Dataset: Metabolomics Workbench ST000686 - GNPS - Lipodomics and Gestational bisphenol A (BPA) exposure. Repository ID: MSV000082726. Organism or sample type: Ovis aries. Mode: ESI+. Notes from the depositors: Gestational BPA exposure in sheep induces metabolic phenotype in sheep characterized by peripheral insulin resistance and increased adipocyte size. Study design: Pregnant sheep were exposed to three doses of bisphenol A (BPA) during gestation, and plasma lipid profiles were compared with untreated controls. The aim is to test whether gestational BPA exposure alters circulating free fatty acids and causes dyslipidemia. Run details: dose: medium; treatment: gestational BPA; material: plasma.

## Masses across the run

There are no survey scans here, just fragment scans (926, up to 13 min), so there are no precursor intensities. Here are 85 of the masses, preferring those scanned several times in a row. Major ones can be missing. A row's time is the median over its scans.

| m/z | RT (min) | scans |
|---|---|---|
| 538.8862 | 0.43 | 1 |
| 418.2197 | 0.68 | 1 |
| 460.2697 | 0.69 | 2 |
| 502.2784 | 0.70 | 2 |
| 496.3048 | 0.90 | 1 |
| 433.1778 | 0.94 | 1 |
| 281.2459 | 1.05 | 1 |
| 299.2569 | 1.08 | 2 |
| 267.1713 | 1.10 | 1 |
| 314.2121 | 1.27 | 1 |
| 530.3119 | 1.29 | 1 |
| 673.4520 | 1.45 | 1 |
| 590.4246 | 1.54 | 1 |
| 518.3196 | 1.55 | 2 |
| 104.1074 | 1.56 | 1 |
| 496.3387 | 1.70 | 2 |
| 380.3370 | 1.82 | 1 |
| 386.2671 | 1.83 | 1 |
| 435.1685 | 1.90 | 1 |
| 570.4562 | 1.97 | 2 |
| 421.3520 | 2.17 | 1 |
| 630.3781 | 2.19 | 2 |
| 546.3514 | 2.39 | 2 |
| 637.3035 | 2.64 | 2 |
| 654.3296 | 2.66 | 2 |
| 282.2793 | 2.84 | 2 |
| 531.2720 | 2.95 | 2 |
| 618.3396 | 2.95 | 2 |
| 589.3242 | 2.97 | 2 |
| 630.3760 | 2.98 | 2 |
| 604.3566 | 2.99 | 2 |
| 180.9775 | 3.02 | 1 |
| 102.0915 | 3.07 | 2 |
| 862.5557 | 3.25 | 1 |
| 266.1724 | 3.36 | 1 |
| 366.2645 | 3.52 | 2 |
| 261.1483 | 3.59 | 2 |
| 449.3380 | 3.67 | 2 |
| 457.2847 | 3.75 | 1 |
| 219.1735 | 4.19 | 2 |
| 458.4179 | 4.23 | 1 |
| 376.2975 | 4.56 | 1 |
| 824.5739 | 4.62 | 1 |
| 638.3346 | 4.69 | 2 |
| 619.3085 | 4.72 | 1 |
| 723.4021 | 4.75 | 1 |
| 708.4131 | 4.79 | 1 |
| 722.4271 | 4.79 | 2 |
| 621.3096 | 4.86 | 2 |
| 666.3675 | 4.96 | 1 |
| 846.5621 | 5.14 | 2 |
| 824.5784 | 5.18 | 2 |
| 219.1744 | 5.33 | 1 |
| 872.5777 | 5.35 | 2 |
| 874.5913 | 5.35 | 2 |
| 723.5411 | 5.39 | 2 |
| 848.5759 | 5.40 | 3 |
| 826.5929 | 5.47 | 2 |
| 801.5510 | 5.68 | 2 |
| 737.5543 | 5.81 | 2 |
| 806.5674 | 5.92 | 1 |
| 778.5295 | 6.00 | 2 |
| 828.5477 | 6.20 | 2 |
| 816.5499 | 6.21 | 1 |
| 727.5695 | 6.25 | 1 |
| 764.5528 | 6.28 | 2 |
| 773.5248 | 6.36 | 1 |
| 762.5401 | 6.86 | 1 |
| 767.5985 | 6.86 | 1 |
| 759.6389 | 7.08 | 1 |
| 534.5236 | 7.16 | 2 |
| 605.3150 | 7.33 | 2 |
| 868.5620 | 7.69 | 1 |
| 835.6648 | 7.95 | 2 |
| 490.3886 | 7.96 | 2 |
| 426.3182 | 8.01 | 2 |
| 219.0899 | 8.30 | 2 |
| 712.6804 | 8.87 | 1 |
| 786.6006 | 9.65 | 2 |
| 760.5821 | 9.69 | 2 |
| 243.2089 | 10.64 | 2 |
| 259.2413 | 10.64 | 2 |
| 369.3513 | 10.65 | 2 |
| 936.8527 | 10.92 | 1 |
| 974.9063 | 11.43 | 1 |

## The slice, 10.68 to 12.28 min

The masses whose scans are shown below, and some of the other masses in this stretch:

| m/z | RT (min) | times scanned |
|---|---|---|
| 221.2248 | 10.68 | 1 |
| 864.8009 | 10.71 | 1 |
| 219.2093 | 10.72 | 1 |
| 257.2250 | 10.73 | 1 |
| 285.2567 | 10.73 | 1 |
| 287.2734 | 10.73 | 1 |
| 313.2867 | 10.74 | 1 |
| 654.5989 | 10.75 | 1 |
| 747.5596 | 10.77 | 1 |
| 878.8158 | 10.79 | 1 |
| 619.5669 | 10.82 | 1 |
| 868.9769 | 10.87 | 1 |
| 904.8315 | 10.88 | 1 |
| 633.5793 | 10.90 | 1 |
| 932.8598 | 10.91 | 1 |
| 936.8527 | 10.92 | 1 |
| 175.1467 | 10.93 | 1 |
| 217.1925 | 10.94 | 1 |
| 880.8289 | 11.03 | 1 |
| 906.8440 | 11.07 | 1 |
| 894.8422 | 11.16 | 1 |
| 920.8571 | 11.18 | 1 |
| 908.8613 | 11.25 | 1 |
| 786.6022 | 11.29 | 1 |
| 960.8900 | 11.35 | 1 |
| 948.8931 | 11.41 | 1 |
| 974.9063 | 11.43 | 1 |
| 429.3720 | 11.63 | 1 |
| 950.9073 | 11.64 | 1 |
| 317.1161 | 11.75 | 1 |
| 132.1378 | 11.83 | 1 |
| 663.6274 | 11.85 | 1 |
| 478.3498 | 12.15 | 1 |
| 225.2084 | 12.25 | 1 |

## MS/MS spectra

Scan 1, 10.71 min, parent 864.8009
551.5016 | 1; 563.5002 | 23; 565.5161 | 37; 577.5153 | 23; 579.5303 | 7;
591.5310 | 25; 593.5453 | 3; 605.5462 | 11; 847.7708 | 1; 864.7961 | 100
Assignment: Level 3: TG 51:1 | C54H102O6 | [M+NH4]+.
Assigned peaks: 563.5002 C36H67O4+ | 565.5161 C36H69O4+ | 577.5153 C37H69O4+ | 579.5303 C37H71O4+ | 591.5310 C38H71O4+ | 593.5453 C38H73O4+ | 605.5462 C39H73O4+ | 864.7961 C54H106NO6+ precursor

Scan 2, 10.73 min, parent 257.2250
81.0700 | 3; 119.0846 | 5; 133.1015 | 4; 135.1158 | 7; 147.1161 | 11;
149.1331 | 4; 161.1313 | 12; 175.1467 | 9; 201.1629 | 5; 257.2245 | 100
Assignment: The ion is C19H29+.
Structure candidates, most likely first: Androstane-3,17-diol, CC12CCC3C(CCC4CC(O)CCC43C)C1CCC2O as [M+H-2H2O]+ (17%) | CC12CCCC1C1CC=C3CC(O)CCC3(C)C1CC2 as [M+H-H2O]+ (9%) | CC12CCCC=C1CCC1C2CCC2(C)C(O)CCC12 as [M+H-H2O]+ (9%) | not listed (65%)
Assigned peaks: 81.0700 C6H9+ | 119.0846 C9H11+ | 133.1015 C10H13+ | 135.1158 C10H15+ | 147.1161 C11H15+ | 161.1313 C12H17+ | 175.1467 C13H19+ | 201.1629 C15H21+ | 257.2245 C19H29+ precursor

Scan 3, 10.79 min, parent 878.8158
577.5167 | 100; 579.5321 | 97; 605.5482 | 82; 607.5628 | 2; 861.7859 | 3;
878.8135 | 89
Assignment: [M+NH4]+ of TG 52:1, C55H104O6 (rule-based lipid annotation).
Assigned peaks: 577.5167 C37H69O4+ | 579.5321 C37H71O4+ | 605.5482 C39H73O4+ | 878.8135 C55H108NO6+ precursor

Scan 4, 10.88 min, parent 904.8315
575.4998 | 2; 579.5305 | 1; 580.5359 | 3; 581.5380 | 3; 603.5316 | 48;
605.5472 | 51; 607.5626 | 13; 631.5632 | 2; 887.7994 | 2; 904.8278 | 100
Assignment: Level 3: TG 54:2 | C57H106O6 | [M+NH4]+.
Assigned peaks: 575.4998 C37H67O4+ | 603.5316 C39H71O4+ | 605.5472 C39H73O4+ | 607.5626 C39H75O4+ | 631.5632 C41H75O4+ | 904.8278 C57H110NO6+ precursor

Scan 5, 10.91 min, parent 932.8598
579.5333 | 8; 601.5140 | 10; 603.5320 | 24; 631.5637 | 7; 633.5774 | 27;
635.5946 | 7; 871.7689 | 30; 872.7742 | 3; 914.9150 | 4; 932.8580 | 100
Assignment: Lipid: TG 56:2 (C59H110O6, [M+NH4]+).
Assigned peaks: 579.5333 C37H71O4+ | 603.5320 C39H71O4+ | 631.5637 C41H75O4+ | 633.5774 C41H77O4+ | 635.5946 C41H79O4+ | 932.8580 C59H114NO6+ precursor

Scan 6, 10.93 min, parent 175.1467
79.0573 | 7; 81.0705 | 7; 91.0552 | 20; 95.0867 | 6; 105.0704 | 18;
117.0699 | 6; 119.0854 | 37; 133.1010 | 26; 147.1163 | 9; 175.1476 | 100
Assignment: The ion is C13H19+.
Assigned peaks: 81.0705 C6H9+ | 105.0704 C8H9+ | 117.0699 C9H9+ | 119.0854 C9H11+ | 133.1010 C10H13+ | 147.1163 C11H15+ | 175.1476 C13H19+ precursor

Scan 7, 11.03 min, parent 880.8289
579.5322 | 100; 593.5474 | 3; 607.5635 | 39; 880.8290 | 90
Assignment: Likely formula C55H106O6 ([M+NH4]+, ion C55H110NO6+).
Assigned peaks: 579.5322 C37H71O4+ | 607.5635 C39H75O4+ | 880.8290 C55H110NO6+ precursor

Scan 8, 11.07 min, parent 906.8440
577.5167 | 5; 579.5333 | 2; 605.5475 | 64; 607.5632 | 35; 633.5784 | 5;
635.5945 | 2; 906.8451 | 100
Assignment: Level 3: TG 54:1 | C57H108O6 | [M+NH4]+.
Assigned peaks: 577.5167 C37H69O4+ | 605.5475 C39H73O4+ | 607.5632 C39H75O4+ | 633.5784 C41H77O4+ | 906.8451 C57H112NO6+ precursor

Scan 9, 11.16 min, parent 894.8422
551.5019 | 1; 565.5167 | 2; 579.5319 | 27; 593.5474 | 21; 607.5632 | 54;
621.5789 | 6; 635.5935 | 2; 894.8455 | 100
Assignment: [M+NH4]+ of TG 53:0, C56H108O6 (rule-based lipid annotation).
Assigned peaks: 579.5319 C37H71O4+ | 593.5474 C38H73O4+ | 607.5632 C39H75O4+ | 621.5789 C40H77O4+ | 894.8455 C56H112NO6+ precursor

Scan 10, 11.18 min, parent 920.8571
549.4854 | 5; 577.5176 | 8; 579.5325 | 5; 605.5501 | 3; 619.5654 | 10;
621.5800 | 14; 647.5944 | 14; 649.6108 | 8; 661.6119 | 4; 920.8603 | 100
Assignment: Level 3: TG 55:1 | C58H110O6 | [M+NH4]+. Only the total of carbons and double bonds is known.
Assigned peaks: 549.4854 C35H65O4+ | 577.5176 C37H69O4+ | 579.5325 C37H71O4+ | 605.5501 C39H73O4+ | 619.5654 C40H75O4+ | 621.5800 C40H77O4+ | 647.5944 C42H79O4+ | 649.6108 C42H81O4+ | 661.6119 C43H81O4+ | 920.8603 C58H114NO6+ precursor

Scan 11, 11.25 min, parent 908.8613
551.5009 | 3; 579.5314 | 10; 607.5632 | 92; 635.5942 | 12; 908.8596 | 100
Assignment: triacylglycerol; TG 54:0; C57H110O6; [M+NH4]+.
Assigned peaks: 579.5314 C37H71O4+ | 607.5632 C39H75O4+ | 635.5942 C41H79O4+ | 908.8596 C57H114NO6+ precursor

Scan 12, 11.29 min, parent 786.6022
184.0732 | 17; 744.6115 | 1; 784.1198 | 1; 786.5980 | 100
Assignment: The ion is C44H85NO8P+. Class: Glycerophospholipids.
Assigned peaks: 184.0732 C5H15NO4P+ | 786.5980 C44H85NO8P+ precursor

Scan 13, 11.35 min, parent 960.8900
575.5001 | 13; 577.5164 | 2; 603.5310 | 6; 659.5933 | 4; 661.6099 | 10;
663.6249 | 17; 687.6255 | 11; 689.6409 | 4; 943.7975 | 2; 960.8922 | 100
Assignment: triacylglycerol; TG 58:2; C61H114O6; [M+NH4]+.
Assigned peaks: 575.5001 C37H67O4+ | 577.5164 C37H69O4+ | 603.5310 C39H71O4+ | 659.5933 C43H79O4+ | 661.6099 C43H81O4+ | 663.6249 C43H83O4+ | 687.6255 C45H83O4+ | 689.6409 C45H85O4+ | 960.8922 C61H118NO6+ precursor

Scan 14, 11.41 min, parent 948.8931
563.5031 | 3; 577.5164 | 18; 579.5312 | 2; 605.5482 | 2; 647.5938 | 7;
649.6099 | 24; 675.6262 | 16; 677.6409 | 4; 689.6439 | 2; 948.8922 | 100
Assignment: triacylglycerol; TG 57:1; C60H114O6; [M+NH4]+.
Assigned peaks: 563.5031 C36H67O4+ | 577.5164 C37H69O4+ | 579.5312 C37H71O4+ | 605.5482 C39H73O4+ | 647.5938 C42H79O4+ | 649.6099 C42H81O4+ | 675.6262 C44H83O4+ | 677.6409 C44H85O4+ | 689.6439 C45H85O4+ | 948.8922 C60H118NO6+ precursor

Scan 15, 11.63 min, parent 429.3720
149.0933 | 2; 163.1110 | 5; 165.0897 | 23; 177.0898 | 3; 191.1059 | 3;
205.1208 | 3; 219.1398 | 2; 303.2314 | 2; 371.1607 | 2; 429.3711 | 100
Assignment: The ion is C29H49O2+. Class: Prenol lipids.
Assigned peaks: 163.1110 C11H15O+ | 165.0897 C10H13O2+ | 177.0898 C11H13O2+ | 191.1059 C12H15O2+ | 205.1208 C13H17O2+ | 303.2314 C20H31O2+ | 429.3711 C29H49O2+ precursor

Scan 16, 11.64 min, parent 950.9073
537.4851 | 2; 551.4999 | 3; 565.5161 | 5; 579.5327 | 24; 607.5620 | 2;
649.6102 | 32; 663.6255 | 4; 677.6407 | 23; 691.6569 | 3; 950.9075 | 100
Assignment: Lipid: TG 57:0 (C60H116O6, [M+NH4]+). Only the total of carbons and double bonds is known.
Assigned peaks: 537.4851 C34H65O4+ | 551.4999 C35H67O4+ | 565.5161 C36H69O4+ | 579.5327 C37H71O4+ | 607.5620 C39H75O4+ | 649.6102 C42H81O4+ | 663.6255 C43H83O4+ | 677.6407 C44H85O4+ | 691.6569 C45H87O4+ | 950.9075 C60H120NO6+ precursor

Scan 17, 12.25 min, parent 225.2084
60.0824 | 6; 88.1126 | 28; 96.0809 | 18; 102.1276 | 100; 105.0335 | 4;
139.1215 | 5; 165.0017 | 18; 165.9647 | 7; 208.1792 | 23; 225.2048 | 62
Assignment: Small ions: 102.1276 C6H16N+, 96.0809 C6H10N+, 88.1126 C5H14N+.

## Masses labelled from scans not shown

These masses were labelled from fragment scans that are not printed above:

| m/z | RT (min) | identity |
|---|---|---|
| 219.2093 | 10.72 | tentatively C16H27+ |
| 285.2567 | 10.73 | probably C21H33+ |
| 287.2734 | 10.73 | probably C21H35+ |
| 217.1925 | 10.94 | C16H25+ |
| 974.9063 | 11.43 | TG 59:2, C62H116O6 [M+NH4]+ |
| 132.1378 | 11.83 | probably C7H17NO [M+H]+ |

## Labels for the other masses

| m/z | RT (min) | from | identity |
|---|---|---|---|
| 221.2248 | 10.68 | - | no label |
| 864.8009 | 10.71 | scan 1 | TG 51:1, C54H102O6 [M+NH4]+ |
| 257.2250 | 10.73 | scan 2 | C19H29+ |
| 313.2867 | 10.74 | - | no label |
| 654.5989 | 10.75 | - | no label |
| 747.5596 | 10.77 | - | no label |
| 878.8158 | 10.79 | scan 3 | TG 52:1, C55H104O6 [M+NH4]+ |
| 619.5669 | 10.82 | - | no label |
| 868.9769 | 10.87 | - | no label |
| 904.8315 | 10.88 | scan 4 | TG 54:2, C57H106O6 [M+NH4]+ |
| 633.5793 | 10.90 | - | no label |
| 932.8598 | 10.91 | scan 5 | TG 56:2, C59H110O6 [M+NH4]+ |
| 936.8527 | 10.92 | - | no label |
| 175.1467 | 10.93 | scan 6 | C13H19+ |
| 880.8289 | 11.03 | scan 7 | probably C55H106O6 [M+NH4]+ |
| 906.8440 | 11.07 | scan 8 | TG 54:1, C57H108O6 [M+NH4]+ |
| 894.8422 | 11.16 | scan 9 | TG 53:0, C56H108O6 [M+NH4]+ |
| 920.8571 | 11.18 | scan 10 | TG 55:1, C58H110O6 [M+NH4]+ |
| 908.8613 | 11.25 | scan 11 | TG 54:0, C57H110O6 [M+NH4]+ |
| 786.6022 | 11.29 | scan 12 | C44H85NO8P+ |
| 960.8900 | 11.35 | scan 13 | TG 58:2, C61H114O6 [M+NH4]+ |
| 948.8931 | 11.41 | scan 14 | TG 57:1, C60H114O6 [M+NH4]+ |
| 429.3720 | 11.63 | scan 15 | C29H49O2+ |
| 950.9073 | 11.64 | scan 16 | TG 57:0, C60H116O6 [M+NH4]+ |
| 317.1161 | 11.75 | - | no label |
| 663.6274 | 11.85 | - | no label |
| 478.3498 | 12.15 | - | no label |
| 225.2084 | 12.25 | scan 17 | no label |